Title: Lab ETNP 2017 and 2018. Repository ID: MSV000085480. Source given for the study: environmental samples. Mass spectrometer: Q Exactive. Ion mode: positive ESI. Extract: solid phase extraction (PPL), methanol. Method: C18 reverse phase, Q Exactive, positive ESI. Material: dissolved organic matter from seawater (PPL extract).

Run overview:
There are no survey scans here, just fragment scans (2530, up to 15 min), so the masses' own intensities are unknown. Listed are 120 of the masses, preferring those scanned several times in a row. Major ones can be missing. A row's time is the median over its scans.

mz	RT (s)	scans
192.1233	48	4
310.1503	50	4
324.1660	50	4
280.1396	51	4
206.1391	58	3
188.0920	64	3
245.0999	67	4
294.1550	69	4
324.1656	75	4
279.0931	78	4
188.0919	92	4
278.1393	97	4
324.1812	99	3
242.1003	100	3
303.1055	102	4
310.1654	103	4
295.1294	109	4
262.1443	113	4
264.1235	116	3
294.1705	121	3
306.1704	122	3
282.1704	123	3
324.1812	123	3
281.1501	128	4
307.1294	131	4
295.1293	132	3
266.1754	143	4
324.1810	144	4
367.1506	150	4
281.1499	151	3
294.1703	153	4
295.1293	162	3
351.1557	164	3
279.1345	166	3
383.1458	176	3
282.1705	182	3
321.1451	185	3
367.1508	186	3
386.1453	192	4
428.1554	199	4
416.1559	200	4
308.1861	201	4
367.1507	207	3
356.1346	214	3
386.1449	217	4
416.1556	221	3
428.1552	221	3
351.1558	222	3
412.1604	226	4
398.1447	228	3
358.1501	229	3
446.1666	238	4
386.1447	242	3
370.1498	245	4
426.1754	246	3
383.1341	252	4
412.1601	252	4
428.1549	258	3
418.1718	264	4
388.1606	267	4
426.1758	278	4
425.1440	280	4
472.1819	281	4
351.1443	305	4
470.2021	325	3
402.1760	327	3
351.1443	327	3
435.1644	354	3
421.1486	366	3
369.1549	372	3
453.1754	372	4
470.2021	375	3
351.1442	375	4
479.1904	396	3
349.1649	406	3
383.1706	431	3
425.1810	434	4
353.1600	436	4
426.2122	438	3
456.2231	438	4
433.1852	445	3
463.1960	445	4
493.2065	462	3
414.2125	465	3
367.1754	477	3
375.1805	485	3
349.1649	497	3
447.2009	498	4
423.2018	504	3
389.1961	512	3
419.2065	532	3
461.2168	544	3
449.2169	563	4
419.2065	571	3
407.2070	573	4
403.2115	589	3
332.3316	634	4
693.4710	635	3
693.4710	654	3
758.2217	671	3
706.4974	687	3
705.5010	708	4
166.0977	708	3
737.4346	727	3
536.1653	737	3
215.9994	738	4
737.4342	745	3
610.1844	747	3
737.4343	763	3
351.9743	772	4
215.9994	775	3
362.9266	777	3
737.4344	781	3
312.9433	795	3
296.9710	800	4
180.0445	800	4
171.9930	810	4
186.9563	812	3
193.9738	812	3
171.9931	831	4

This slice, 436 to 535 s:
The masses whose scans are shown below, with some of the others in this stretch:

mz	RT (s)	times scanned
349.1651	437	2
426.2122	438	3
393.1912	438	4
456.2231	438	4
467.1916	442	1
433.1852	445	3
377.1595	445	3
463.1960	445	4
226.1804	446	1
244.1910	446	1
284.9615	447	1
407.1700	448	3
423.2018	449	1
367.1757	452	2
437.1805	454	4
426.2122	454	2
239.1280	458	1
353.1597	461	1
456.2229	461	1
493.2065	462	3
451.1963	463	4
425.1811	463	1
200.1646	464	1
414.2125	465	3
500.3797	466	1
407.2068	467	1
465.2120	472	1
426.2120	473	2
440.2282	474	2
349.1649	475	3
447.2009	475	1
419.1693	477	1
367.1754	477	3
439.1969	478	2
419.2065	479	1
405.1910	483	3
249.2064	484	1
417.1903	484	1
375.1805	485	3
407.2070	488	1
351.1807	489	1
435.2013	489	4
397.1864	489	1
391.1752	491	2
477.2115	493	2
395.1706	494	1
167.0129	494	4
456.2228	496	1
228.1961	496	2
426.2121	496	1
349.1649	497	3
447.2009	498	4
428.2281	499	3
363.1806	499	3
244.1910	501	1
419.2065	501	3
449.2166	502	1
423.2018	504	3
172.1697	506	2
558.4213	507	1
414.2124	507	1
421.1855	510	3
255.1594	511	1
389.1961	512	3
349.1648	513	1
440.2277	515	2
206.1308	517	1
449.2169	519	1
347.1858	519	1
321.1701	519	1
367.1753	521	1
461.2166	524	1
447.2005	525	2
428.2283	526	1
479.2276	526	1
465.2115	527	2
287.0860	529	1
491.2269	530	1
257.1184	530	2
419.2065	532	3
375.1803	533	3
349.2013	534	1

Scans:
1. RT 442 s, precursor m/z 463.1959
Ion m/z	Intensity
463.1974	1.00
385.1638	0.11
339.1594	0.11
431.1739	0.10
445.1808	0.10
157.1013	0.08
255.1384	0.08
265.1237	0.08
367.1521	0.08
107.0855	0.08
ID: Best ion formula, uncertain: C24H31O9+. Confidence 0.54.
Peaks:
  463.1974: C24H31O9+ (precursor)
  339.1594: C21H23O4+ (loss of C3H8O5)
  265.1237: C18H17O2+ (loss of C6H14O7)
  255.1384: C17H19O2+
  157.1013: C12H13+
  107.0855: C8H11+
Structure candidates for C24H30O9 [M+H]+, most likely first:
  COC(=O)C1CC(OC(C)=O)C(=O)C2C1(C)CCC1C(=O)OC(c3ccoc3CO)CC12C (0.10)
  COC(=O)C1CC(OC(C)=O)C(=O)C2C1(C)CCC1C(=O)OC(C(O)c3ccco3)CC12C (0.07)
  other (0.83)

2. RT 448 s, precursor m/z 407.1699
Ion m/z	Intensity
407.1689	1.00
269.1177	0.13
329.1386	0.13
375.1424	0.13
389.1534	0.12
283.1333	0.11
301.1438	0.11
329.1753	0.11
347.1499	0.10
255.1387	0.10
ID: Ion C21H27O8+, likely [M+H]+ of C21H26O8; structure open. Confidence 0.88.
Peaks:
  407.1689: C21H27O8+ (precursor)
  347.1499: C19H23O6+ (loss of C2H4O2)
  329.1753: C20H25O4+ (loss of CH2O4)
  329.1386: C19H21O5+ (loss of C2H6O3)
  301.1438: C18H21O4+ (loss of C3H6O4)
  283.1333: C18H19O3+ (loss of C3H8O5)
  269.1177: C17H17O3+ (loss of C4H10O5)
  255.1387: C17H19O2+ (loss of C4H8O6)

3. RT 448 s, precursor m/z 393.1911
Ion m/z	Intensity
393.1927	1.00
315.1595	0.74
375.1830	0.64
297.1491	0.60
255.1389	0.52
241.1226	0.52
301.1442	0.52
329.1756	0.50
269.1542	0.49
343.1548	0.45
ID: Ion C21H29O7+, likely [M+H]+ of C21H28O7; structure open. Confidence 0.89.
Peaks:
  393.1927: C21H29O7+ (precursor)
  343.1548: C20H23O5+
  329.1756: C20H25O4+ (loss of CH2O2 + H2O)
  315.1595: C19H23O4+ (loss of C2H6O3)
  301.1442: C18H21O4+ (loss of C3H8O3)
  297.1491: C19H21O3+
  269.1542: C18H21O2+ (loss of C3H8O5)
  255.1389: C17H19O2+ (loss of C4H10O5)
  241.1226: C16H17O2+ (loss of C5H12O5)

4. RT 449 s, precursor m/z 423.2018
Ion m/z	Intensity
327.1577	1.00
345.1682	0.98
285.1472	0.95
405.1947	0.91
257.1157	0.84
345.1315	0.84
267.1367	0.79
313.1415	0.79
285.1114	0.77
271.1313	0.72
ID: Ion formula C22H31O8+; adduct and structure open. A better scan would help confirm this.

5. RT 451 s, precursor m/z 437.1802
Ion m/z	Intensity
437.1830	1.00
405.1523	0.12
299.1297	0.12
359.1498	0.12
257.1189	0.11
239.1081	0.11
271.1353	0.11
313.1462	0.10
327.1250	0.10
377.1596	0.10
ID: Ion C22H29O9+, likely [M+H]+ of C22H28O9; structure open. Confidence 0.81.
Peaks:
  437.1830: C22H29O9+ (precursor)
  377.1596: C20H25O7+ (loss of C2H4O2)
  359.1498: C20H23O6+ (loss of C2H6O3)
  239.1081: C16H15O2+ (loss of C6H14O7)

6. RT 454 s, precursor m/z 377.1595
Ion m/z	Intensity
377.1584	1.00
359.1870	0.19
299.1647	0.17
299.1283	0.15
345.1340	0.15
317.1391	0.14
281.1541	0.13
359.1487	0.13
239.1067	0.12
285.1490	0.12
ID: Ion formula C20H25O7+; adduct and structure open. May be an in-source fragment. Confidence 1.00.
Peaks:
  377.1584: C20H25O7+ (precursor)
  359.1487: C20H23O6+ (loss of H2O)
  345.1340: C19H21O6+ (loss of CH4O)
  317.1391: C18H21O5+ (loss of C2H4O2)
  299.1647: C19H23O3+ (loss of CH2O4)
  299.1283: C18H19O4+ (loss of C2H6O3)
  285.1490: C18H21O3+ (loss of C2H4O4)
  281.1541: C19H21O2+ (loss of CH4O5)
  239.1067: C16H15O2+ (loss of C4H10O5)

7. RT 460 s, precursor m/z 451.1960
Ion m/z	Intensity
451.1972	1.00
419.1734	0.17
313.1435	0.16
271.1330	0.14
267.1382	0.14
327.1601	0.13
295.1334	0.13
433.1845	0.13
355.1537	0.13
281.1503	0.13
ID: Ion formula C23H31O9+; adduct and structure open. A better scan would help confirm this. Confidence 0.94.
Peaks:
  451.1972: C23H31O9+ (precursor)
  355.1537: C21H23O5+
  327.1601: C20H23O4+ (loss of C3H8O5)
  313.1435: C19H21O4+ (loss of C4H10O5)
  271.1330: C17H19O3+ (loss of C6H12O6)
  267.1382: C18H19O2+ (loss of C5H12O7)

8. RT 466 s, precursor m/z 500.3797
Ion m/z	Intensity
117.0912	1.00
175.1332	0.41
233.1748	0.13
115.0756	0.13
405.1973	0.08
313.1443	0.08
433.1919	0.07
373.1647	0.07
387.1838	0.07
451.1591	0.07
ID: [M+NH4]+ of C24H50O9; a weak lead is PPG (8), CC(O)COC(C)COC(C)COC(C)COC(C)COC(C)COC(C)COC(C)CO or something close to it. A better scan would help confirm this. Confidence 0.69.
Peaks:
  233.1748: C12H25O4+
  175.1332: C9H19O3+
  117.0912: C6H13O2+
  115.0756: C6H11O2+
Structure candidates for C24H50O9 [M+NH4]+, most likely first:
  PPG (8), CC(O)COC(C)COC(C)COC(C)COC(C)COC(C)COC(C)COC(C)CO (0.27)
  other (0.73)

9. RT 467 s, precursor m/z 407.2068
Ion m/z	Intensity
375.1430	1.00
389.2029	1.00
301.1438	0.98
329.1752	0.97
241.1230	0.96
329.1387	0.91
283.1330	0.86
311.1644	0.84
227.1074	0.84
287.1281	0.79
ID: Ion C22H31O7+, likely [M+H]+ of C22H30O7; structure open. Confidence 0.93.
Peaks:
  329.1752: C20H25O4+ (loss of C2H6O3)
  329.1387: C19H21O5+
  311.1644: C20H23O3+
  301.1438: C18H21O4+ (loss of C4H10O3)
  287.1281: C17H19O4+ (loss of C5H12O3)
  241.1230: C16H17O2+ (loss of C6H14O5)
  227.1074: C15H15O2+ (loss of C7H16O5)

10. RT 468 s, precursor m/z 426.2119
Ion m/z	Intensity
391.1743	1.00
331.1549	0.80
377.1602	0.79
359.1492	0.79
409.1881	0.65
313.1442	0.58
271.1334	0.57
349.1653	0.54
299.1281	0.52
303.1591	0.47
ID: Ion C21H32NO8+, likely [M+NH4]+ of C21H28O8; structure open. Confidence 0.94.
Peaks:
  377.1602: C20H25O7+
  359.1492: C20H23O6+
  349.1653: C19H25O6+ (loss of C2H7NO2)
  331.1549: C19H23O5+
  313.1442: C19H21O4+
  303.1591: C18H23O4+ (loss of C3H9NO4)
  299.1281: C18H19O4+

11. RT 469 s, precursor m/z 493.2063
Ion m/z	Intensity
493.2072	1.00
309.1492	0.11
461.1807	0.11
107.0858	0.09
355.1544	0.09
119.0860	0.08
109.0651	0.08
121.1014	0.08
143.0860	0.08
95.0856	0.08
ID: Best ion formula, uncertain: C25H33O10+. A better scan would help confirm this. Confidence 0.60.
Peaks:
  493.2072: C25H33O10+ (precursor)
  461.1807: C24H29O9+ (loss of CH4O)
  355.1544: C21H23O5+ (loss of C4H10O5)
  309.1492: C20H21O3+ (loss of C5H12O7)
  143.0860: C11H11+
  121.1014: C9H13+
  119.0860: C9H11+
  109.0651: C7H9O+
  107.0858: C8H11+
  95.0856: C7H11+

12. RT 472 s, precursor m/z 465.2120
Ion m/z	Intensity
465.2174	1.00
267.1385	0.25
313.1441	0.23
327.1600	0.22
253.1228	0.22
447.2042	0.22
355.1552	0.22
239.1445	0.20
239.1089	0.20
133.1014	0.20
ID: Best ion formula, uncertain: C24H33O9+. Confidence 0.85.
Peaks:
  465.2174: C24H33O9+ (precursor)
  355.1552: C21H23O5+
  327.1600: C20H23O4+ (loss of C4H10O5)
  313.1441: C19H21O4+ (loss of C5H12O5)
  267.1385: C18H19O2+ (loss of C6H14O7)
  253.1228: C17H17O2+
  133.1014: C10H13+
Structure candidates for C24H32O9 [M+H]+, most likely first:
  Renillafoulin A, CC(=O)OC1CCC(C)=CC2OC(=O)C(C)C2(O)C(OC(C)=O)C2C(C)(O)C(=O)C=CC12C (0.15)
  other (0.85)

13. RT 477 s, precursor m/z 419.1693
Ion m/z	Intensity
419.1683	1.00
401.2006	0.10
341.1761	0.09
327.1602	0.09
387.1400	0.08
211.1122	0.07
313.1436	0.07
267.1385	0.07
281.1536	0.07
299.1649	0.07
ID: Best ion formula, uncertain: C20H28NaO8+. This ion alone may not settle the call. Confidence 0.75.
Peaks:
  419.1683: C20H28NaO8+ (precursor)
  327.1602: C20H23O4+
  313.1436: C19H21O4+
  299.1649: C19H23O3+
  281.1536: C19H21O2+
  267.1385: C18H19O2+
  211.1122: C15H15O+

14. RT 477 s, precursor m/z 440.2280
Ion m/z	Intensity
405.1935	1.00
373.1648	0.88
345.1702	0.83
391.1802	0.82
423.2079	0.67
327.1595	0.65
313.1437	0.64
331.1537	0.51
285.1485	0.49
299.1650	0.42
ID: Ion C22H34NO8+, likely [M+NH4]+ of C22H30O8; structure open. Confidence 0.99.
Peaks:
  373.1648: C21H25O6+
  345.1702: C20H25O5+
  331.1537: C19H23O5+
  327.1595: C20H23O4+
  313.1437: C19H21O4+
  299.1650: C19H23O3+

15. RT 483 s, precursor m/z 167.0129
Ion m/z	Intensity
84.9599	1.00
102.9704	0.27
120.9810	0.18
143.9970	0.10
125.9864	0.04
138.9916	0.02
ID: Reads as inorganic or metal-containing ion. Confidence 0.80.

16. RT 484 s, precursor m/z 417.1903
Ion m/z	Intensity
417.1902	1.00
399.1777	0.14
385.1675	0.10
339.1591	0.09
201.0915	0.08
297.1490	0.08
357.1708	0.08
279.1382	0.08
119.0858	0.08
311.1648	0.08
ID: Ion C23H29O7+, likely [M+H]+ of C23H28O7; structure open. A better scan would help confirm this. Confidence 0.73.
Peaks:
  417.1902: C23H29O7+ (precursor)
  357.1708: C21H25O5+ (loss of C2H4O2)
  339.1591: C21H23O4+ (loss of C2H6O3)
  311.1648: C20H23O3+ (loss of C3H6O4)
  297.1490: C19H21O3+ (loss of C4H8O4)
  279.1382: C19H19O2+ (loss of C4H10O5)
  201.0915: C13H13O2+
  119.0858: C9H11+

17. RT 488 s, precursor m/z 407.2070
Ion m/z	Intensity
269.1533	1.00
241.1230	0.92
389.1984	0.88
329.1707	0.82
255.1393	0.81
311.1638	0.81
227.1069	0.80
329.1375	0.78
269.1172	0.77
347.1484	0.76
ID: Ion C22H31O7+, likely [M+H]+ of C22H30O7; structure open. Confidence 0.89.
Peaks:
  311.1638: C20H23O3+
  269.1533: C18H21O2+ (loss of C4H10O5)
  255.1393: C17H19O2+ (loss of C5H12O5)
  241.1230: C16H17O2+ (loss of C6H14O5)
  227.1069: C15H15O2+ (loss of C7H16O5)

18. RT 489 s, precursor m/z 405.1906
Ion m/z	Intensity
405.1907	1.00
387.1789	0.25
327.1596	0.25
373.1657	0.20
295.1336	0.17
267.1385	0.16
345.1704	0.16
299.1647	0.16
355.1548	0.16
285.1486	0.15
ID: Ion C22H29O7+, likely [M+H]+ of C22H28O7; structure open. Confidence 0.86.
Peaks:
  405.1907: C22H29O7+ (precursor)
  373.1657: C21H25O6+ (loss of CH4O)
  355.1548: C21H23O5+
  345.1704: C20H25O5+ (loss of C2H4O2)
  327.1596: C20H23O4+ (loss of C2H6O3)
  299.1647: C19H23O3+ (loss of C3H6O4)
  295.1336: C19H19O3+
  285.1486: C18H21O3+ (loss of C4H8O4)
  267.1385: C18H19O2+ (loss of C4H10O5)

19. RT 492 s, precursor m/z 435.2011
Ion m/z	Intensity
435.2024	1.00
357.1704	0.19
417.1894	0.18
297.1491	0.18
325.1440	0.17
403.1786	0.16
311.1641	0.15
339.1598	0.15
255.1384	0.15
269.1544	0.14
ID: Ion C23H31O8+, likely [M+H]+ of C23H30O8; structure open. Confidence 0.94. Likely class: Prenol lipids.
Peaks:
  435.2024: C23H31O8+ (precursor)
  357.1704: C21H25O5+ (loss of C2H6O3)
  339.1598: C21H23O4+
  325.1440: C20H21O4+
  311.1641: C20H23O3+ (loss of C3H8O5)
  297.1491: C19H21O3+ (loss of C4H10O5)
  269.1544: C18H21O2+ (loss of C5H10O6)
  255.1384: C17H19O2+ (loss of C6H12O6)

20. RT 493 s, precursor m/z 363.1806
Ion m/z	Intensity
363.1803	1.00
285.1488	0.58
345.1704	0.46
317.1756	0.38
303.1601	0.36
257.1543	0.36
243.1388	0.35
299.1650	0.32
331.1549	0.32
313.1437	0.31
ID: Ion formula C20H27O6+; adduct and structure open. Confidence 1.00.
Peaks:
  363.1803: C20H27O6+ (precursor)
  345.1704: C20H25O5+ (loss of H2O)
  331.1549: C19H23O5+ (loss of CH4O)
  317.1756: C19H25O4+ (loss of CH2O2)
  313.1437: C19H21O4+
  303.1601: C18H23O4+ (loss of C2H4O2)
  299.1650: C19H23O3+ (loss of CH2O2 + H2O)
  285.1488: C18H21O3+ (loss of C2H6O3)
  257.1543: C17H21O2+ (loss of C3H6O4)
  243.1388: C16H19O2+ (loss of C4H8O4)

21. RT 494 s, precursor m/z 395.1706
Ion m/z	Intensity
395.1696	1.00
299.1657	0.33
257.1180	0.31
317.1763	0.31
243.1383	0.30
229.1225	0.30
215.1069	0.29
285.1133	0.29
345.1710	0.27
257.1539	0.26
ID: Ion C20H27O8+, likely [M+H]+ of C20H26O8; structure open. Confidence 0.90.
Peaks:
  395.1696: C20H27O8+ (precursor)
  299.1657: C19H23O3+ (loss of CH4O5)
  285.1133: C17H17O4+
  257.1539: C17H21O2+ (loss of C3H6O6)
  257.1180: C16H17O3+ (loss of C4H10O5)
  243.1383: C16H19O2+ (loss of C4H8O6)
  229.1225: C15H17O2+ (loss of C5H10O6)
  215.1069: C14H15O2+ (loss of C6H12O6)

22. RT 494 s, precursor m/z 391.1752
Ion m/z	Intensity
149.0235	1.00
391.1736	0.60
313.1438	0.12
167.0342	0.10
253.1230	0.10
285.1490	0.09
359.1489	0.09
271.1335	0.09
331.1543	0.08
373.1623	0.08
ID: Ion formula C21H27O7+; adduct and structure open. Confidence 1.00.
Peaks:
  391.1736: C21H27O7+ (precursor)
  359.1489: C20H23O6+ (loss of CH4O)
  331.1543: C19H23O5+ (loss of C2H4O2)
  313.1438: C19H21O4+ (loss of C2H6O3)
  285.1490: C18H21O3+ (loss of C3H6O4)
  271.1335: C17H19O3+ (loss of C4H8O4)
  253.1230: C17H17O2+ (loss of C4H10O5)
  167.0342: C8H7O4+
  149.0235: C8H5O3+

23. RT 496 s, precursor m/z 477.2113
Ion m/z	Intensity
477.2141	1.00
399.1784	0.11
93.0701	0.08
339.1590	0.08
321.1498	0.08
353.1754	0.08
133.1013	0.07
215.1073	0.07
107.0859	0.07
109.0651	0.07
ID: Best ion formula, uncertain: C25H33O9+. A better scan would help confirm this. Confidence 0.77.
Peaks:
  477.2141: C25H33O9+ (precursor)
  353.1754: C22H25O4+ (loss of C3H8O5)
  339.1590: C21H23O4+ (loss of C4H10O5)
  215.1073: C14H15O2+
  133.1013: C10H13+
  109.0651: C7H9O+
  107.0859: C8H11+
  93.0701: C7H9+

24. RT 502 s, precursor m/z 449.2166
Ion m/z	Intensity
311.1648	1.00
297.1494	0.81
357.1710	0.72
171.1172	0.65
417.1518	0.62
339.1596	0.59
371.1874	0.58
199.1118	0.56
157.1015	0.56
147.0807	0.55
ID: Best ion formula, uncertain: C24H33O8+. Confidence 0.54.
Peaks:
  357.1710: C21H25O5+ (loss of C3H8O3)
  339.1596: C21H23O4+
  311.1648: C20H23O3+ (loss of C4H10O5)
  297.1494: C19H21O3+ (loss of C5H12O5)
  199.1118: C14H15O+
  171.1172: C13H15+
  157.1015: C12H13+
  147.0807: C10H11O+

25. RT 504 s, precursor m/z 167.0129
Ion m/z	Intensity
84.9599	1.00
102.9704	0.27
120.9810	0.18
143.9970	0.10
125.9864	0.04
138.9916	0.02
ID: Reads as inorganic or metal-containing ion. Confidence 0.80.

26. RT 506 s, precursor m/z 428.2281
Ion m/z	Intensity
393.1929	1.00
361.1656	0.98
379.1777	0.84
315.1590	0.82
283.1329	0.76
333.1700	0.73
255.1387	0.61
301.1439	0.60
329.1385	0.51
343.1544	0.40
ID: Ion C21H34NO8+, likely [M+NH4]+ of C21H30O8; structure open. Confidence 0.96.
Peaks:
  361.1656: C20H25O6+
  343.1544: C20H23O5+
  333.1700: C19H25O5+
  329.1385: C19H21O5+
  315.1590: C19H23O4+
  301.1439: C18H21O4+
  283.1329: C18H19O3+

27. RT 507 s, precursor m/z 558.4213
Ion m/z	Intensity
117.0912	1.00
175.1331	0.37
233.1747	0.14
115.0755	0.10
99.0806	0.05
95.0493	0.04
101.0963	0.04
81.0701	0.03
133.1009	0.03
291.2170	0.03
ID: [M+NH4]+ of C27H56O10; best candidate, uncertain: PPG (9), CC(O)COC(C)COC(C)COC(C)COC(C)COC(C)COC(C)COC(C)COC(C)CO. Confidence 0.64. Likely class: Organooxygen compounds.
Peaks:
  233.1747: C12H25O4+
  175.1331: C9H19O3+
  117.0912: C6H13O2+
  115.0755: C6H11O2+
  99.0806: C6H11O+
Structure candidates for C27H56O10 [M+NH4]+, most likely first:
  PPG (9), CC(O)COC(C)COC(C)COC(C)COC(C)COC(C)COC(C)COC(C)COC(C)CO (0.64)
  other (0.36)

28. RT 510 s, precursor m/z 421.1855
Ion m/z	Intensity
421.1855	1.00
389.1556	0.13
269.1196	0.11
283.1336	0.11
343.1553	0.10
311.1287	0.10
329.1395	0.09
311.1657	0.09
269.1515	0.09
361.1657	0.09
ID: Ion C22H29O8+, likely [M+H]+ of C22H28O8; structure open. Confidence 0.88.
Peaks:
  421.1855: C22H29O8+ (precursor)
  361.1657: C20H25O6+ (loss of C2H4O2)
  343.1553: C20H23O5+ (loss of C2H6O3)
  329.1395: C19H21O5+ (loss of C3H8O3)
  311.1657: C20H23O3+ (loss of C2H6O5)
  311.1287: C19H19O4+
  283.1336: C18H19O3+ (loss of C4H10O5)

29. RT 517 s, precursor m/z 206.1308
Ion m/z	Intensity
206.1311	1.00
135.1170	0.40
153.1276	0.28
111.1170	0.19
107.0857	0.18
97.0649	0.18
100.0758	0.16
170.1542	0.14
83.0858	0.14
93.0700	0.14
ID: Best ion formula, uncertain: C10H21ClNO+. Confidence 0.80.
Peaks:
  206.1311: C10H21ClNO+ (precursor)
  170.1542: C10H20NO+ (loss of HCl)
  111.1170: C8H15+ (loss of C2H6ClNO)
  107.0857: C8H11+
  100.0758: C5H10NO+ (loss of C5H11Cl)
  97.0649: C6H9O+
  93.0700: C7H9+
  83.0858: C6H11+ (loss of C4H10ClNO)

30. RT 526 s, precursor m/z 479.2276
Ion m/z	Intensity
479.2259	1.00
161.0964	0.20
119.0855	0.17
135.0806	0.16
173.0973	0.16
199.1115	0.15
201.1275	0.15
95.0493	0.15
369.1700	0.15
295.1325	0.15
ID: Best ion formula, uncertain: C25H35O9+. Confidence 0.72.
Peaks:
  479.2259: C25H35O9+ (precursor)
  369.1700: C22H25O5+
  201.1275: C14H17O+
  199.1115: C14H15O+
  173.0973: C12H13O+
  161.0964: C11H13O+
  135.0806: C9H11O+
  119.0855: C9H11+
  95.0493: C6H7O+

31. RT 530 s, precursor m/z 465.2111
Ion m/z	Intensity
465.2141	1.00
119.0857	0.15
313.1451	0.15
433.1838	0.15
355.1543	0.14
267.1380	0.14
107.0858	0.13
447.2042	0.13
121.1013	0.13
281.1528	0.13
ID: Best ion formula, uncertain: C24H33O9+. A better scan would help confirm this. Confidence 0.63.
Peaks:
  465.2141: C24H33O9+ (precursor)
  355.1543: C21H23O5+
  267.1380: C18H19O2+ (loss of C6H14O7)
  121.1013: C9H13+
  119.0857: C9H11+
  107.0858: C8H11+
Structure candidates for C24H32O9 [M+H]+, most likely first:
  Renillafoulin A, CC(=O)OC1CCC(C)=CC2OC(=O)C(C)C2(O)C(OC(C)=O)C2C(C)(O)C(=O)C=CC12C (0.10)
  CC(=O)OCC1=CC2OC(=O)C(C)C2(O)C(O)C2C(C)C(=O)C=CC2(C)C(OC(C)=O)CC1 (0.03)
  other (0.87)

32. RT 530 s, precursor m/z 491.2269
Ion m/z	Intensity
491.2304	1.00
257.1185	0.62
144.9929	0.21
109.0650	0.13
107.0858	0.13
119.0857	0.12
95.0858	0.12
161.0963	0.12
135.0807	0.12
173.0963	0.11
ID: Ion C26H35O9+, likely [M+H]+ of C26H34O9; structure open. A better scan would help confirm this. Confidence 0.74.
Peaks:
  491.2304: C26H35O9+ (precursor)
  257.1185: C16H17O3+
  173.0963: C12H13O+
  161.0963: C11H13O+
  135.0807: C9H11O+
  119.0857: C9H11+
  109.0650: C7H9O+
  107.0858: C8H11+
  95.0858: C7H11+
Structure candidates for C26H34O9 [M+H]+, most likely first:
  Terreusterpene D, C=C1CC2C3(C)CCC(=O)C(C)(C)C3C(=O)C3(O)OC(=O)C(C1(C)C(=O)C(C)(O)C(=O)OC)C23C (0.16)
  C=C1CC2C3(C)C(O)CC(=O)C(C)(C)C3C(=O)C(O)C2(C)C2C(=O)OC(C)(C(=O)OC)C(=O)C12C (in silico) (0.03)
  other (0.81)

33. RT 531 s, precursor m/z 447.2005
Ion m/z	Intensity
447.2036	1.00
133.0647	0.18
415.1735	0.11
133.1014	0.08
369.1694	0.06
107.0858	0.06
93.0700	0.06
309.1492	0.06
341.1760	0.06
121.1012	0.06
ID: Ion formula C24H31O8+; adduct and structure open. A better scan would help confirm this. Confidence 0.90.
Peaks:
  447.2036: C24H31O8+ (precursor)
  369.1694: C22H25O5+ (loss of C2H6O3)
  341.1760: C21H25O4+ (loss of C3H6O4)
  309.1492: C20H21O3+ (loss of C4H10O5)
  133.1014: C10H13+
  133.0647: C9H9O+
  121.1012: C9H13+
  107.0858: C8H11+
  93.0700: C7H9+

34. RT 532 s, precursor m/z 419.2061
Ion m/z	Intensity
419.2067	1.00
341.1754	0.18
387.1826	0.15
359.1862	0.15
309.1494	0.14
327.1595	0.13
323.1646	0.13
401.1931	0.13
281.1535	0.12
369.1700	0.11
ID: Ion formula C23H31O7+; adduct and structure open. A better scan would help confirm this. Confidence 0.97.
Peaks:
  419.2067: C23H31O7+ (precursor)
  369.1700: C22H25O5+
  359.1862: C21H27O5+ (loss of C2H4O2)
  341.1754: C21H25O4+ (loss of C2H6O3)
  327.1595: C20H23O4+ (loss of C3H8O3)
  323.1646: C21H23O3+
  309.1494: C20H21O3+
  281.1535: C19H21O2+ (loss of C4H10O5)

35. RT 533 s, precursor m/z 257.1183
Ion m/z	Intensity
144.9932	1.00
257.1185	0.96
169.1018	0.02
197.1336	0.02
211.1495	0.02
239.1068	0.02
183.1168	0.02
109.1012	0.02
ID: Likely calcium adduct ion: CaC13H22ONa+. Confidence 0.74.

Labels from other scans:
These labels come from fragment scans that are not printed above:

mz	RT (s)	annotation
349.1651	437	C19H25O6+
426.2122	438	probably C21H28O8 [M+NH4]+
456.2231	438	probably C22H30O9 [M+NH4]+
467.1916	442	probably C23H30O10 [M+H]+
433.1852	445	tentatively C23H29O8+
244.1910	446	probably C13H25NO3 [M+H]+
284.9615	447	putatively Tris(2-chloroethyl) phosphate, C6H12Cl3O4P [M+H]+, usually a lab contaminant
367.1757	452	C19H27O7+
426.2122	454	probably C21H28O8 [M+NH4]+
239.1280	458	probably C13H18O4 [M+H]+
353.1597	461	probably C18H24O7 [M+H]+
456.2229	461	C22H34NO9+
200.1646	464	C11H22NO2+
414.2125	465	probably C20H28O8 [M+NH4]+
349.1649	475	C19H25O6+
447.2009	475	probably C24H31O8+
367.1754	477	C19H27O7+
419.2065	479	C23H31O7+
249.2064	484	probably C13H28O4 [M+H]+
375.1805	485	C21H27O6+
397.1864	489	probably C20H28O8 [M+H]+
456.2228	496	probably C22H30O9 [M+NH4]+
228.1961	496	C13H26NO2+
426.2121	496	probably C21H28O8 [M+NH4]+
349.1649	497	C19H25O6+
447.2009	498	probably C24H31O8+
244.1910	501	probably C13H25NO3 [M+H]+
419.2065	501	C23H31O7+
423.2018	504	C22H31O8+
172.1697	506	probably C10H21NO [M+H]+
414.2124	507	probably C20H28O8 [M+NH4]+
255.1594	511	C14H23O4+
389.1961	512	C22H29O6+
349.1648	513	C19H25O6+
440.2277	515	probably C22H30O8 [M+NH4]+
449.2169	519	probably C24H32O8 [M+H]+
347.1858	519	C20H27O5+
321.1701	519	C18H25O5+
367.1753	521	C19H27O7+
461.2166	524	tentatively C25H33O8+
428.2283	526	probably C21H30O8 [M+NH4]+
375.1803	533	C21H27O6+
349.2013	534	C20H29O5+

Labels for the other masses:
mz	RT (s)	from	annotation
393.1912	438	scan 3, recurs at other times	probably C21H28O7 [M+H]+ (perhaps background, or a peak's tail)
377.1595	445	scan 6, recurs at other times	C20H25O7+ (perhaps background, or a peak's tail)
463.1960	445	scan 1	tentatively C24H31O9+
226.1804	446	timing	probably [M+H-H2O]+ of the molecule that gives 244.1910 (C13H25NO3)
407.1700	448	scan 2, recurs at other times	probably C21H26O8 [M+H]+ (perhaps background, or a peak's tail)
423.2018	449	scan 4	probably C22H31O8+
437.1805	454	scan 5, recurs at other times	probably C22H28O9 [M+H]+ (perhaps background, or a peak's tail)
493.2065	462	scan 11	tentatively C25H33O10+
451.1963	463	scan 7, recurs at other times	probably C23H31O9+ (perhaps background, or a peak's tail)
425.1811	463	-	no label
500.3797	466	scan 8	tentatively PPG (8) or an isomer, C24H50O9 [M+NH4]+, usually a lab contaminant
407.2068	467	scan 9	probably C22H30O7 [M+H]+
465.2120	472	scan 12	tentatively C24H33O9+
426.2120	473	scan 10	probably C21H28O8 [M+NH4]+
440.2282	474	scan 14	probably C22H30O8 [M+NH4]+
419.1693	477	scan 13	tentatively C20H28NaO8+
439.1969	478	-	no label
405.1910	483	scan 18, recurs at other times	probably C22H28O7 [M+H]+ (perhaps background, or a peak's tail)
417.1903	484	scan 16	probably C23H28O7 [M+H]+
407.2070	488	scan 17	probably C22H30O7 [M+H]+
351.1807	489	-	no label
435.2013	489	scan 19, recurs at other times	probably C23H30O8 [M+H]+ (perhaps background, or a peak's tail)
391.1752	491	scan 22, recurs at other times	C21H27O7+ (perhaps background, or a peak's tail)
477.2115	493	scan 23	tentatively C25H33O9+
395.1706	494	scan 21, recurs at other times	probably C20H26O8 [M+H]+ (perhaps background, or a peak's tail)
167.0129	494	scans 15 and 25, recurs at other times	probably an inorganic or metal-containing ion (perhaps background, or a peak's tail)
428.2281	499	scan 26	probably C21H30O8 [M+NH4]+
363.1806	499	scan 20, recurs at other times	C20H27O6+ (perhaps background, or a peak's tail)
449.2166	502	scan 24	tentatively C24H33O8+
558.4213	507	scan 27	tentatively PPG (9), C27H56O10 [M+NH4]+, usually a lab contaminant
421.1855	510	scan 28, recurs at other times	probably C22H28O8 [M+H]+ (perhaps background, or a peak's tail)
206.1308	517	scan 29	tentatively C10H21ClNO+
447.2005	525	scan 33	probably C24H31O8+
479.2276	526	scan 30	tentatively C25H35O9+
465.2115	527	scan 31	tentatively C24H33O9+
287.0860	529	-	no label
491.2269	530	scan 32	probably C26H34O9 [M+H]+
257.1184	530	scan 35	probably a calcium adduct ion
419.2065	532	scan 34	probably C23H31O7+

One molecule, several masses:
- At 446 s, 2 masses probably come from one molecule, C13H25NO3: 244.1910 [M+H]+ and 226.1804 [M+H-H2O]+.